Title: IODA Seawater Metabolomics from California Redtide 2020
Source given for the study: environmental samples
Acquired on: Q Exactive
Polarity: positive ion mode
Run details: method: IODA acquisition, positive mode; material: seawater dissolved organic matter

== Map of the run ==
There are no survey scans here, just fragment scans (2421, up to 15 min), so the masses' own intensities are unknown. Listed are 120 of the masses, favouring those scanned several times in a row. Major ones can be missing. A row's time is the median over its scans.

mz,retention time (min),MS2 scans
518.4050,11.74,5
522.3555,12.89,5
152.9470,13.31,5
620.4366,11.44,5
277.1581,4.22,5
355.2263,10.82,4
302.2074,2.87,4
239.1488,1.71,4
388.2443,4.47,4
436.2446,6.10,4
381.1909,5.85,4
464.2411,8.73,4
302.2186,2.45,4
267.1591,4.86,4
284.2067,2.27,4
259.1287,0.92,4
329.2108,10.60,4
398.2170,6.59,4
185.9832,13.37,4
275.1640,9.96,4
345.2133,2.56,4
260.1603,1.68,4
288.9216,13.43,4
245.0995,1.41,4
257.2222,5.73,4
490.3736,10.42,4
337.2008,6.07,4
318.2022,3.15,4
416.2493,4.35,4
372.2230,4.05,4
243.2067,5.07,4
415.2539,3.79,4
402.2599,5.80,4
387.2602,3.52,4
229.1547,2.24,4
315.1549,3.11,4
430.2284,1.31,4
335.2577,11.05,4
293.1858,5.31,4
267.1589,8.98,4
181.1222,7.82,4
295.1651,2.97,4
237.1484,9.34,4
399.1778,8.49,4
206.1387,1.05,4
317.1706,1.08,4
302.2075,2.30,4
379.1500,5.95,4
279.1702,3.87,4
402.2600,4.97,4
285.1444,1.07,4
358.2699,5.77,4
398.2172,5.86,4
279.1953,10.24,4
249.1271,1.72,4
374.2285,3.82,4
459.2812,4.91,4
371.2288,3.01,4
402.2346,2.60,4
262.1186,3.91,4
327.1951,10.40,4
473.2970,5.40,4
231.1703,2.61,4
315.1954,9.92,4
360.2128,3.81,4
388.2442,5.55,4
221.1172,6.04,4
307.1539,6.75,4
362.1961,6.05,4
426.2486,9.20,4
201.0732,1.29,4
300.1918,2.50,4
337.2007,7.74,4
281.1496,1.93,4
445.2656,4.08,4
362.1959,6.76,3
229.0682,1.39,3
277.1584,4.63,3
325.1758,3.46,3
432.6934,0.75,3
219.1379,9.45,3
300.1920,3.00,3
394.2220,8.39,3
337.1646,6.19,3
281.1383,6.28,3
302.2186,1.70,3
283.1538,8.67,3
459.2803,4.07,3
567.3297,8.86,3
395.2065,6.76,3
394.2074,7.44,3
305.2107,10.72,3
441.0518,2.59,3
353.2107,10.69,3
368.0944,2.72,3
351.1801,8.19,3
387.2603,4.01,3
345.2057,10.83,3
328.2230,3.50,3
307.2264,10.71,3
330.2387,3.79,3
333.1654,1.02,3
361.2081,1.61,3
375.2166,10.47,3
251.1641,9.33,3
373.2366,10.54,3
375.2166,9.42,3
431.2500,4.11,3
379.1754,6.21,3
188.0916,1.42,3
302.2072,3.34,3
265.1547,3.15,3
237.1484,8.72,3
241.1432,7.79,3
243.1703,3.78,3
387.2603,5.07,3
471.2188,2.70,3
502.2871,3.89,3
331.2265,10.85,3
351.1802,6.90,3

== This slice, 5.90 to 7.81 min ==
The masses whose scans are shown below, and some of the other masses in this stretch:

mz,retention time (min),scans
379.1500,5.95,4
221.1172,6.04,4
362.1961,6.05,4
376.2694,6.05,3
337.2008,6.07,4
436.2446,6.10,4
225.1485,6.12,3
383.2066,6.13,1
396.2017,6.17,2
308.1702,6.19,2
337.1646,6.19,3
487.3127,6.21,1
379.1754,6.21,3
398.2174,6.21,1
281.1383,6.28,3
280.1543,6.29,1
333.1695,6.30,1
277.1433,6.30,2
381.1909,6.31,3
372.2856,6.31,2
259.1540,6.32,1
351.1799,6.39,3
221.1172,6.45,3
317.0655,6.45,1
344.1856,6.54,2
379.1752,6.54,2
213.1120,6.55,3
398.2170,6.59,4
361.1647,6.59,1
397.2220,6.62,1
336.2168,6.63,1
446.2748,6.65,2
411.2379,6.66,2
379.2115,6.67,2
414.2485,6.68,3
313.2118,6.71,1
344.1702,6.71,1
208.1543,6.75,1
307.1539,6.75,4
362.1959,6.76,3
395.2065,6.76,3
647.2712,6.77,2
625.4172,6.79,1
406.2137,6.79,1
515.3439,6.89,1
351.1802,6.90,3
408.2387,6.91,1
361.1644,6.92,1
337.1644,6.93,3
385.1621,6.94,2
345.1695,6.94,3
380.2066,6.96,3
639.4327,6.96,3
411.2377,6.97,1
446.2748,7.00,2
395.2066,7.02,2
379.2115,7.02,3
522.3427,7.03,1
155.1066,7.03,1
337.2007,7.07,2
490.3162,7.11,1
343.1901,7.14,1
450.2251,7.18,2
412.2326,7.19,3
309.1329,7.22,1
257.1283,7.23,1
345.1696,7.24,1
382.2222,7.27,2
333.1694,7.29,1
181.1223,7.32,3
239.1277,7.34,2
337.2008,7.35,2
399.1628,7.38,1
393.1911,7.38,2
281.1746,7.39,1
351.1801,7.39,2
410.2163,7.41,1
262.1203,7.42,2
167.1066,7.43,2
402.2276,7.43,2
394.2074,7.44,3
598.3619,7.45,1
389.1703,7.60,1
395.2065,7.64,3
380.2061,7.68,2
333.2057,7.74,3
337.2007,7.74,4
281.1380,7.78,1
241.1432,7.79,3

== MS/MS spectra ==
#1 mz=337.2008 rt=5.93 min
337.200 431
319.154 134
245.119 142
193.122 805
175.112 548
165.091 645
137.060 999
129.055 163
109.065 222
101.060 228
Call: Tentative composition C19H29O5+. Estimated probability 0.80.
Peak assignments:
  337.200 precursor
  193.122 C12H17O2+ loss of C7H12O3
  175.112 C12H15O+ loss of C7H14O4
  165.091 C10H13O2+ loss of C9H16O3
  137.060 C8H9O2+
  129.055 C6H9O3+
  109.065 C7H9O+
  101.060 C5H9O2+

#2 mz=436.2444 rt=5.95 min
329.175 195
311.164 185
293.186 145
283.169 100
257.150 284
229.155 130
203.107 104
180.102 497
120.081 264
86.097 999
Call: C22H34N3O6+; most likely C22H33N3O6 as [M+H]+. No structure assigned. This scan alone may not settle the call. Estimated probability 0.88.
Peak assignments:
  329.175 C20H25O4+ loss of C2H9N3O2
  311.164 C20H23O3+
  293.186 C16H25N2O3+ loss of C6H9NO3
  283.169 C19H23O2+ loss of C3H11N3O4
  257.150 C12H21N2O4+ loss of C10H13NO2
  229.155 C11H21N2O3+
  203.107 C13H15O2+
  180.102 C10H14NO2+
  120.081 C8H10N+
  86.097 C5H12N+

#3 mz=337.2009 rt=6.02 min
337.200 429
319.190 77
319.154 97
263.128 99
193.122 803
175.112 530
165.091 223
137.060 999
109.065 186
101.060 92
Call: Tentative composition C19H29O5+. Estimated probability 0.80.
Peak assignments:
  337.200 precursor
  319.190 C19H27O4+ loss of H2O
  263.128 C15H19O4+ loss of C4H10O
  193.122 C12H17O2+ loss of C7H12O3
  175.112 C12H15O+ loss of C7H14O4
  165.091 C10H13O2+ loss of C9H16O3
  137.060 C8H9O2+
  109.065 C7H9O+
  101.060 C5H9O2+

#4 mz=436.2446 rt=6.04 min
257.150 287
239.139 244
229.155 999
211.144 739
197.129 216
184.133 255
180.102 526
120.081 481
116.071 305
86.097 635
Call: C22H34N3O6+; most likely C22H33N3O6 as [M+H]+. No structure assigned. Estimated probability 0.99.
Peak assignments:
  257.150 C12H21N2O4+ loss of C10H13NO2
  239.139 C12H19N2O3+ loss of C10H15NO3
  229.155 C11H21N2O3+
  211.144 C11H19N2O2+
  197.129 C10H17N2O2+
  184.133 C10H18NO2+
  180.102 C10H14NO2+
  120.081 C8H10N+
  116.071 C5H10NO2+
  86.097 C5H12N+

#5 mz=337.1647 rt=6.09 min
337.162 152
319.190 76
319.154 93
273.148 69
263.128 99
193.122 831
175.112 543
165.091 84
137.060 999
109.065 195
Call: C18H25O6+; most likely C18H24O6 as [M+H]+. No structure assigned. Estimated probability 0.77.
Peak assignments:
  337.162 precursor
  319.154 C18H23O5+ loss of H2O
  273.148 C17H21O3+ loss of CH2O2 + H2O
  263.128 C15H19O4+ loss of C3H6O2
  193.122 C12H17O2+ loss of C6H8O4
  175.112 C12H15O+ loss of C6H10O5
  165.091 C10H13O2+ loss of C8H12O4
  137.060 C8H9O2+
  109.065 C7H9O+

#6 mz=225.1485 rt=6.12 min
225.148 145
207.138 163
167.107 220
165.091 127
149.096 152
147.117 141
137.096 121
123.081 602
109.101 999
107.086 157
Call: C13H21O3+; most likely C13H20O3 as [M+H]+. No structure assigned. Estimated probability 0.84.
Peak assignments:
  225.148 precursor
  207.138 C13H19O2+ loss of H2O
  167.107 C10H15O2+ loss of C3H6O
  165.091 C10H13O2+ loss of C3H8O
  149.096 C10H13O+ loss of C3H8O2
  147.117 C11H15+ loss of C2H6O3
  137.096 C9H13O+ loss of C4H8O2
  123.081 C8H11O+ loss of C5H10O2
  109.101 C8H13+ loss of C5H8O3
  107.086 C8H11+ loss of C5H10O3

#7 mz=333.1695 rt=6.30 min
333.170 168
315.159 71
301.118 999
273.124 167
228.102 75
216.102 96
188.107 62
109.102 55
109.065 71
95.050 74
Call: Composition C19H25O5+; not identified further. Some main peaks are unassigned, so the spectrum may be mixed.

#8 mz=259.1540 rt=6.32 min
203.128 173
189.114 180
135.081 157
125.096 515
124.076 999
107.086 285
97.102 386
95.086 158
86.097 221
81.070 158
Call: Mass differences fit C6H10O5 to 97.102. By mass alone: 125.096 C8H13O+, 124.076 C7H10NO+, 107.086 C8H11+, 97.102 C7H13+, 95.086 C7H11+.

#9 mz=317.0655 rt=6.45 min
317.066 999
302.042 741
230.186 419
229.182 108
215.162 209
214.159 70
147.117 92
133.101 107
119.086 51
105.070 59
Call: Composition C16H13O7+; not identified further.

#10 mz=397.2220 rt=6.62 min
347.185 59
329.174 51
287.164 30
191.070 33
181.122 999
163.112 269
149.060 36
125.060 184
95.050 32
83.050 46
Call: Tentative composition C21H33O7+. Estimated probability 0.77.
Peak assignments:
  347.185 C20H27O5+
  329.174 C20H25O4+
  181.122 C11H17O2+
  163.112 C11H15O+
  125.060 C7H9O2+
  83.050 C5H7O+

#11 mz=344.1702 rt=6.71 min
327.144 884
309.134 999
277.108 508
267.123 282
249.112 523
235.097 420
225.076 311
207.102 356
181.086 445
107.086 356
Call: C16H26NO7+; most likely C16H22O7 as [M+NH4]+. No structure assigned. Estimated probability 0.97.
Peak assignments:
  327.144 C16H23O7+ loss of NH3
  309.134 C16H21O6+ loss of H2O + NH3
  277.108 C15H17O5+
  267.123 C14H19O5+ loss of C2H7NO2
  249.112 C14H17O4+
  235.097 C13H15O4+
  225.076 C11H13O5+ loss of C5H13NO2
  207.102 C12H15O3+ loss of C4H11NO4
  181.086 C10H13O3+ loss of C6H13NO4
  107.086 C8H11+

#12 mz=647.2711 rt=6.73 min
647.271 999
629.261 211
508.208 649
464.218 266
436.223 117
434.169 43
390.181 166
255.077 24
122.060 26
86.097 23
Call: C34H39N4O9+; most likely C34H38N4O9 as [M+H]+. No structure assigned. Estimated probability 0.98.
Peak assignments:
  647.271 precursor
  629.261 C34H37N4O8+ loss of H2O
  508.208 C27H30N3O7+ loss of C7H9NO2
  464.218 C26H30N3O5+ loss of C8H9NO4
  436.223 C25H30N3O4+
  390.181 C23H24N3O3+

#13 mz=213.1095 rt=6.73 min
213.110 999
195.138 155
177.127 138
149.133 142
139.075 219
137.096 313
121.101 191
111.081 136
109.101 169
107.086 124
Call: Tentative composition C9H18NaO4+. Estimated probability 0.75.
Peak assignments:
  213.110 precursor
  139.075 C8H11O2+
  137.096 C9H13O+
  111.081 C7H11O+
  109.101 C8H13+
  107.086 C8H11+

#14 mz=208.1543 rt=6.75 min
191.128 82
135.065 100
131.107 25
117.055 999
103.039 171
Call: C9H22NO4+; most likely C9H18O4 as [M+NH4]+. No structure assigned. Some main peaks are unassigned, so the spectrum may be mixed.

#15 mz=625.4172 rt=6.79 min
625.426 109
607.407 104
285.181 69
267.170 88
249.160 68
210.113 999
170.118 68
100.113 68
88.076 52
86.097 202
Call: C32H57N4O8+; most likely C32H56N4O8 as [M+H]+. No structure assigned. Estimated probability 0.81.
Peak assignments:
  607.407 C32H55N4O7+ loss of H2O
  285.181 C14H25N2O4+
  267.170 C14H23N2O3+
  249.160 C14H21N2O2+
  210.113 C11H16NO3+
  170.118 C9H16NO2+
  100.113 C6H14N+
  88.076 C4H10NO+
  86.097 C5H12N+

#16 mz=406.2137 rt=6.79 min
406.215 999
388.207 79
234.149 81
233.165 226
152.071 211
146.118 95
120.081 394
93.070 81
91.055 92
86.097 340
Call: By mass alone: 152.071 C8H10NO2+, 146.118 C7H16NO2+, 120.081 C8H10N+, 93.070 C7H9+, 91.055 C7H7+. Commonly read as 120.081 (phenylalanine immonium), 91.055 (benzyl or tropylium), though other structures fit.

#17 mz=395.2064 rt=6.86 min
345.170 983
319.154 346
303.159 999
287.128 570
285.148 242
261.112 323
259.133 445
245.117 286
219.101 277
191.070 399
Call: C21H31O7+; most likely C21H30O7 as [M+H]+. No structure assigned. Estimated probability 0.92.
Peak assignments:
  345.170 C20H25O5+
  319.154 C18H23O5+ loss of C3H8O2
  303.159 C18H23O4+ loss of C3H8O3
  285.148 C18H21O3+
  261.112 C15H17O4+ loss of C6H14O3
  259.133 C16H19O3+ loss of C5H12O4
  245.117 C15H17O3+ loss of C6H14O4
  219.101 C13H15O3+ loss of C8H16O4
  191.070 C11H11O3+

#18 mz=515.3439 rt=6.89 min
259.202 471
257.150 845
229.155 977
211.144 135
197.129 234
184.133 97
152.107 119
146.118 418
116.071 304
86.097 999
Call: C25H47N4O7+; most likely C25H46N4O7 as [M+H]+. No structure assigned. Estimated probability 0.98.
Peak assignments:
  259.202 C13H27N2O3+
  257.150 C12H21N2O4+
  229.155 C11H21N2O3+
  211.144 C11H19N2O2+
  197.129 C10H17N2O2+
  184.133 C10H18NO2+
  152.107 C9H14NO+
  146.118 C7H16NO2+
  116.071 C5H10NO2+
  86.097 C5H12N+

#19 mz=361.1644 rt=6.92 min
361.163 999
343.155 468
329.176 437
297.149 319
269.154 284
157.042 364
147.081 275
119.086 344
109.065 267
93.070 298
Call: Composition C20H25O6+; not identified further. Estimated probability 0.96.
Peak assignments:
  361.163 precursor
  343.155 C20H23O5+ loss of H2O
  297.149 C19H21O3+ loss of CH2O2 + H2O
  269.154 C18H21O2+ loss of C2H4O4
  147.081 C10H11O+
  119.086 C9H11+
  109.065 C7H9O+
  93.070 C7H9+

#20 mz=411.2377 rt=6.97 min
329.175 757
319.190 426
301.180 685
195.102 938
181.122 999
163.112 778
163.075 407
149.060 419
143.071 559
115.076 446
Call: C22H35O7+; most likely C22H34O7 as [M+H]+. No structure assigned. Estimated probability 0.90.
Peak assignments:
  329.175 C20H25O4+
  319.190 C19H27O4+ loss of C3H8O3
  301.180 C19H25O3+
  195.102 C11H15O3+
  181.122 C11H17O2+
  163.112 C11H15O+
  163.075 C10H11O2+
  149.060 C9H9O2+
  143.071 C7H11O3+
  115.076 C6H11O2+

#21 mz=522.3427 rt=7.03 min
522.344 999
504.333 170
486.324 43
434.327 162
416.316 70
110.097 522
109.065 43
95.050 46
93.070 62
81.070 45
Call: Composition C29H48NO7+; not identified further. Estimated probability 0.99.
Peak assignments:
  522.344 precursor
  504.333 C29H46NO6+ loss of H2O
  434.327 C26H44NO4+ loss of C3H4O3
  416.316 C26H42NO3+ loss of C3H6O4
  110.097 C7H12N+
  109.065 C7H9O+
  95.050 C6H7O+
  93.070 C7H9+
  81.070 C6H9+

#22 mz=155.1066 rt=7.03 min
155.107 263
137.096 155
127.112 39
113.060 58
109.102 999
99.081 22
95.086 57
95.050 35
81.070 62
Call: C9H15O2+; most likely C9H14O2 as [M+H]+. No structure assigned. Estimated probability 0.97.
Possible structures for C9H14O2 [M+H]+ (probability):
  2-nonen-4-olide, CCCCCC1C=CC(=O)O1 0.43
  2-butan-2-yl-2,3-dihydropyran-6-one, CCC(C)C1CC=CC(=O)O1 0.05
  2-butyl-3-methyl-2H-furan-5-one, CCCCC1OC(=O)C=C1C 0.03
  none of these 0.49
Peak assignments:
  155.107 precursor
  137.096 C9H13O+ loss of H2O
  113.060 C6H9O2+ loss of C3H6
  109.102 C8H13+ loss of CH2O2
  95.086 C7H11+ loss of C2H4O2
  81.070 C6H9+ loss of C3H6O2

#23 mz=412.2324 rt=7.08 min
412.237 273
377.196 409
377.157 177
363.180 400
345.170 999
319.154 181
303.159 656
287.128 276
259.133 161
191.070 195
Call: C21H34NO7+; most likely C21H30O7 as [M+NH4]+. No structure assigned. Estimated probability 0.95.
Peak assignments:
  412.237 precursor
  377.196 C21H29O6+ loss of H2O + NH3
  363.180 C20H27O6+
  345.170 C20H25O5+
  319.154 C18H23O5+
  303.159 C18H23O4+
  191.070 C11H11O3+

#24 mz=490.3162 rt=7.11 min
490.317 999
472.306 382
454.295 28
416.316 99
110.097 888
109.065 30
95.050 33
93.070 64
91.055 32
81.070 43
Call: Composition C28H44NO6+; not identified further. Estimated probability 1.00.
Peak assignments:
  490.317 precursor
  472.306 C28H42NO5+ loss of H2O
  416.316 C26H42NO3+ loss of C2H2O3
  110.097 C7H12N+
  93.070 C7H9+
  81.070 C6H9+

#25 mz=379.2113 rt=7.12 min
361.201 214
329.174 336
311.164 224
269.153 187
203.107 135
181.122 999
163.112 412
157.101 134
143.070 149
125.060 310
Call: Composition C21H31O6+; not identified further. Estimated probability 1.00.
Peak assignments:
  361.201 C21H29O5+ loss of H2O
  329.174 C20H25O4+
  311.164 C20H23O3+
  269.153 C18H21O2+
  203.107 C13H15O2+ loss of C8H16O4
  181.122 C11H17O2+ loss of C10H14O4
  163.112 C11H15O+
  157.101 C12H13+
  143.070 C7H11O3+
  125.060 C7H9O2+

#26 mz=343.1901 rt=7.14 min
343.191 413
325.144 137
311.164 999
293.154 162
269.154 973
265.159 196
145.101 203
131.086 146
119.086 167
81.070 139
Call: Composition C21H27O4+; not identified further. Estimated probability 1.00.
Peak assignments:
  343.191 precursor
  311.164 C20H23O3+ loss of CH4O
  293.154 C20H21O2+
  269.154 C18H21O2+ loss of C3H6O2
  265.159 C19H21O+ loss of C2H6O3
  119.086 C9H11+
  81.070 C6H9+

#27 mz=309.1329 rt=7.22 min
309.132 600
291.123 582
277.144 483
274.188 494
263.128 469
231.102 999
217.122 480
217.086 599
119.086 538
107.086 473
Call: C16H21O6+; most likely C16H20O6 as [M+H]+. No structure assigned. Estimated probability 0.81.
Peak assignments:
  309.132 precursor
  291.123 C16H19O5+ loss of H2O
  263.128 C15H19O4+ loss of CH2O2
  231.102 C14H15O3+ loss of C2H6O3
  217.122 C14H17O2+ loss of C2H4O4
  217.086 C13H13O3+ loss of C3H8O3
  119.086 C9H11+ loss of C7H10O6
  107.086 C8H11+

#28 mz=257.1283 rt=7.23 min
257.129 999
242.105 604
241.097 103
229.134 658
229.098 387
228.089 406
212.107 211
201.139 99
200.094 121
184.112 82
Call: Composition C15H17N2O2+; not identified further. Estimated probability 1.00.
Peak assignments:
  257.129 precursor
  242.105 C14H14N2O2+•
  241.097 C14H13N2O2+ loss of CH4
  229.134 C14H17N2O+ loss of CO
  229.098 C13H13N2O2+ loss of C2H4
  228.089 C13H12N2O2+•
  212.107 C14H14NO+ loss of CH3NO
  201.139 C13H17N2+ loss of C2O2
  200.094 C12H12N2O+•
  184.112 C13H14N+ loss of C2H3NO2

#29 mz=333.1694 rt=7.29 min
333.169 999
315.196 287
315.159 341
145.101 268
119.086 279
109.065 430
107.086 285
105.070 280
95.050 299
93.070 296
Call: Composition C19H25O5+; not identified further. Estimated probability 1.00.
Peak assignments:
  333.169 precursor
  315.159 C19H23O4+ loss of H2O
  119.086 C9H11+
  109.065 C7H9O+
  107.086 C8H11+
  105.070 C8H9+
  95.050 C6H7O+
  93.070 C7H9+

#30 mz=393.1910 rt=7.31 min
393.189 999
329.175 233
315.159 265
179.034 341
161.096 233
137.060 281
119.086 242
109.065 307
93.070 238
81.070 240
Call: C21H29O7+; most likely C21H28O7 as [M+H]+. No structure assigned. Estimated probability 0.82.
Peak assignments:
  393.189 precursor
  329.175 C20H25O4+ loss of CH2O2 + H2O
  315.159 C19H23O4+ loss of C2H6O3
  179.034 C9H7O4+
  161.096 C11H13O+
  137.060 C8H9O2+
  119.086 C9H11+
  109.065 C7H9O+
  93.070 C7H9+
  81.070 C6H9+

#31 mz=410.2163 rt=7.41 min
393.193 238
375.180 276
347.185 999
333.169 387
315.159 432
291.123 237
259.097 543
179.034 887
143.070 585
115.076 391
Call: Appears at about the same time as scan 30, and together they fit one molecule, C21H28O7, as [M+H]+ there and [M+NH4]+ here. So this ion is probably C21H32NO7+.
Peak assignments:
  375.180 C21H27O6+ loss of H2O + NH3
  347.185 C20H27O5+ loss of CH5NO2
  333.169 C19H25O5+ loss of C2H7NO2
  315.159 C19H23O4+
  291.123 C16H19O5+ loss of C5H13NO2
  179.034 C9H7O4+
  143.070 C7H11O3+
  115.076 C6H11O2+

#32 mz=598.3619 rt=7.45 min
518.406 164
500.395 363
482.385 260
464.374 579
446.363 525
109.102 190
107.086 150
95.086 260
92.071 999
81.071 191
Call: Mass differences fit SO3 to 518.406. By mass alone: 109.102 C8H13+, 107.086 C8H11+, 95.086 C7H11+.

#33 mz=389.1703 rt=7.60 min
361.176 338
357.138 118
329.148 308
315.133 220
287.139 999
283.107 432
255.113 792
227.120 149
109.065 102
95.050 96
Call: C20H25N2O6+; most likely C20H24N2O6 as [M+H]+. No structure assigned. Estimated probability 0.88.
Peak assignments:
  361.176 C19H25N2O5+ loss of CO
  287.139 C16H19N2O3+ loss of C4H6O3
  283.107 C16H15N2O3+ loss of C4H10O3
  255.113 C15H15N2O2+ loss of C5H10O4
  109.065 C7H9O+
  95.050 C6H7O+

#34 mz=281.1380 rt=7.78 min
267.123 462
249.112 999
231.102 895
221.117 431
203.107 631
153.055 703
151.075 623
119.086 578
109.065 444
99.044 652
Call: C15H21O5+; most likely C15H20O5 as [M+H]+. No structure assigned. Estimated probability 0.88.
Peak assignments:
  267.123 C14H19O5+ loss of CH2
  249.112 C14H17O4+ loss of CH4O
  231.102 C14H15O3+
  221.117 C13H17O3+ loss of C2H4O2
  203.107 C13H15O2+ loss of C2H6O3
  153.055 C8H9O3+ loss of C7H12O2
  151.075 C9H11O2+ loss of C6H10O3
  119.086 C9H11+ loss of C6H10O5
  109.065 C7H9O+ loss of C8H12O4
  99.044 C5H7O2+ loss of C10H14O3

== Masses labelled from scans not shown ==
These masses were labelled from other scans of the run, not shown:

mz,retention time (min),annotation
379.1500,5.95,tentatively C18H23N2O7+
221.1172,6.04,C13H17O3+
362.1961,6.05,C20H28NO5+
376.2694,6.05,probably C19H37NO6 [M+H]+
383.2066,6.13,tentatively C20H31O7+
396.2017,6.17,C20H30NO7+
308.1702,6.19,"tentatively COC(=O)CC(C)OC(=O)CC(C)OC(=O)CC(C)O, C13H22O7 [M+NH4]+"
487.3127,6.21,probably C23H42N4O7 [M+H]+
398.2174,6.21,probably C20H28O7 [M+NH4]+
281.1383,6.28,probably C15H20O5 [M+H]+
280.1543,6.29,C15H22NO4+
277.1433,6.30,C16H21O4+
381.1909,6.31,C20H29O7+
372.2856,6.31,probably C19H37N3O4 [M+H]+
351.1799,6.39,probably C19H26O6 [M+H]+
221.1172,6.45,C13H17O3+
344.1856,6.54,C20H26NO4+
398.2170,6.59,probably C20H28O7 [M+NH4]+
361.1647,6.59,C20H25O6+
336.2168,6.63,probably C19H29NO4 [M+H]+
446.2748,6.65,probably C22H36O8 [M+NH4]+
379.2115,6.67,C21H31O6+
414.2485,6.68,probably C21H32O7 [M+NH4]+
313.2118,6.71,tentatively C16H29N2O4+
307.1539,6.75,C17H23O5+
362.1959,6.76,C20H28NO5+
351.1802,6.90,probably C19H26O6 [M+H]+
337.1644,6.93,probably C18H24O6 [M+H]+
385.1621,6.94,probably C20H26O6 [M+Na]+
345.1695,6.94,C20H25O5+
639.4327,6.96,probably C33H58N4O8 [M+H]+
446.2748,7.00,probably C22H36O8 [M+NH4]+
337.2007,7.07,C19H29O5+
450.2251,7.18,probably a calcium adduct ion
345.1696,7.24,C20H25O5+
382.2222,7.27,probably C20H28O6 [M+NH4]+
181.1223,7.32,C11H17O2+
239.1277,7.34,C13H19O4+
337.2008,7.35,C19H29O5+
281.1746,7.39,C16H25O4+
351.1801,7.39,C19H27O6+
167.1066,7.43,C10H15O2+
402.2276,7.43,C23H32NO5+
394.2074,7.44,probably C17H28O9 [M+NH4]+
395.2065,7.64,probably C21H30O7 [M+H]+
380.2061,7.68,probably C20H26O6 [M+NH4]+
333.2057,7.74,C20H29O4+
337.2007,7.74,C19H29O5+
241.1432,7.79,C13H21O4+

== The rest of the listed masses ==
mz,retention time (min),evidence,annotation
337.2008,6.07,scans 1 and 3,tentatively C19H29O5+
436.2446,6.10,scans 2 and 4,probably C22H33N3O6 [M+H]+
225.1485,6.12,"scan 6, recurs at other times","probably C13H20O3 [M+H]+ (perhaps background, or a peak's tail)"
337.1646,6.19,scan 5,probably C18H24O6 [M+H]+
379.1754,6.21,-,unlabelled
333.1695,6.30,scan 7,probably C19H25O5+ (the spectrum may be mixed)
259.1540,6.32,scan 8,unlabelled
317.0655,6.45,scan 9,probably C16H13O7+
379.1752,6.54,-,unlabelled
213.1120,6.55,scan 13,tentatively C9H18NaO4+
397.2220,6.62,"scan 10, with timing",probably [M+H]+ of the molecule that gives 414.2485 (C21H32O7)
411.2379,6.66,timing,probably [M+H-H2O]+ of the molecule that gives 446.2748 (C22H36O8)
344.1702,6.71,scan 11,probably C16H22O7 [M+NH4]+
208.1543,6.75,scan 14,probably C9H18O4 [M+NH4]+ (the spectrum may be mixed)
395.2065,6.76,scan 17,probably C21H30O7 [M+H]+
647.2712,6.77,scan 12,probably C34H38N4O9 [M+H]+
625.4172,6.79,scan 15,probably C32H56N4O8 [M+H]+
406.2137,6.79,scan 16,unlabelled
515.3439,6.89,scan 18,probably C25H46N4O7 [M+H]+
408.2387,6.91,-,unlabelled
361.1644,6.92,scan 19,C20H25O6+
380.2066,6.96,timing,probably [M+NH4]+ of the molecule that gives 385.1621 (C20H26O6)
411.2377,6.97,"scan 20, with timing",probably [M+H-H2O]+ of the molecule that gives 446.2748 (C22H36O8)
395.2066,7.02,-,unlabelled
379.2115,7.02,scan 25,C21H31O6+
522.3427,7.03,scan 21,C29H48NO7+
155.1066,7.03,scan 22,probably C9H14O2 [M+H]+
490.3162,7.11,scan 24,C28H44NO6+
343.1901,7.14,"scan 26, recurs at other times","C21H27O4+ (perhaps background, or a peak's tail)"
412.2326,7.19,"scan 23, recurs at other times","probably C21H30O7 [M+NH4]+ (perhaps background, or a peak's tail)"
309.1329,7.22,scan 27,probably C16H20O6 [M+H]+
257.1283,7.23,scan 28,C15H17N2O2+
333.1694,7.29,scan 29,C19H25O5+
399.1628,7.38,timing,probably [M+Na]+ of the molecule that gives 394.2074 (C17H28O9)
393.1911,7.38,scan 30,probably C21H28O7 [M+H]+
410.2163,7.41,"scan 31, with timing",probably [M+NH4]+ of the molecule that gives 393.1911 (C21H28O7)
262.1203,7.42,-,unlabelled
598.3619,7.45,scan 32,unlabelled
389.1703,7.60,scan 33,probably C20H24N2O6 [M+H]+
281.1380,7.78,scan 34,probably C15H20O5 [M+H]+

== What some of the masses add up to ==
- At 6.65 min, 2 masses probably come from one molecule, C22H36O8: 446.2748 [M+NH4]+ and 411.2379 [M+H-H2O]+.
- At 6.68 min, 2 masses probably come from one molecule, C21H32O7: 414.2485 [M+NH4]+ and 397.2220 [M+H]+.
- At 6.94 min, 2 masses probably come from one molecule, C20H26O6: 385.1621 [M+Na]+ and 380.2066 [M+NH4]+.
- At 7.00 min, 2 masses probably come from one molecule, C22H36O8: 446.2748 [M+NH4]+ and 411.2377 [M+H-H2O]+.
- At 7.38 min, 2 masses probably come from one molecule, C21H28O7: 393.1911 [M+H]+ and 410.2163 [M+NH4]+.
- At 7.44 min, 2 masses probably come from one molecule, C17H28O9: 394.2074 [M+NH4]+ and 399.1628 [M+Na]+.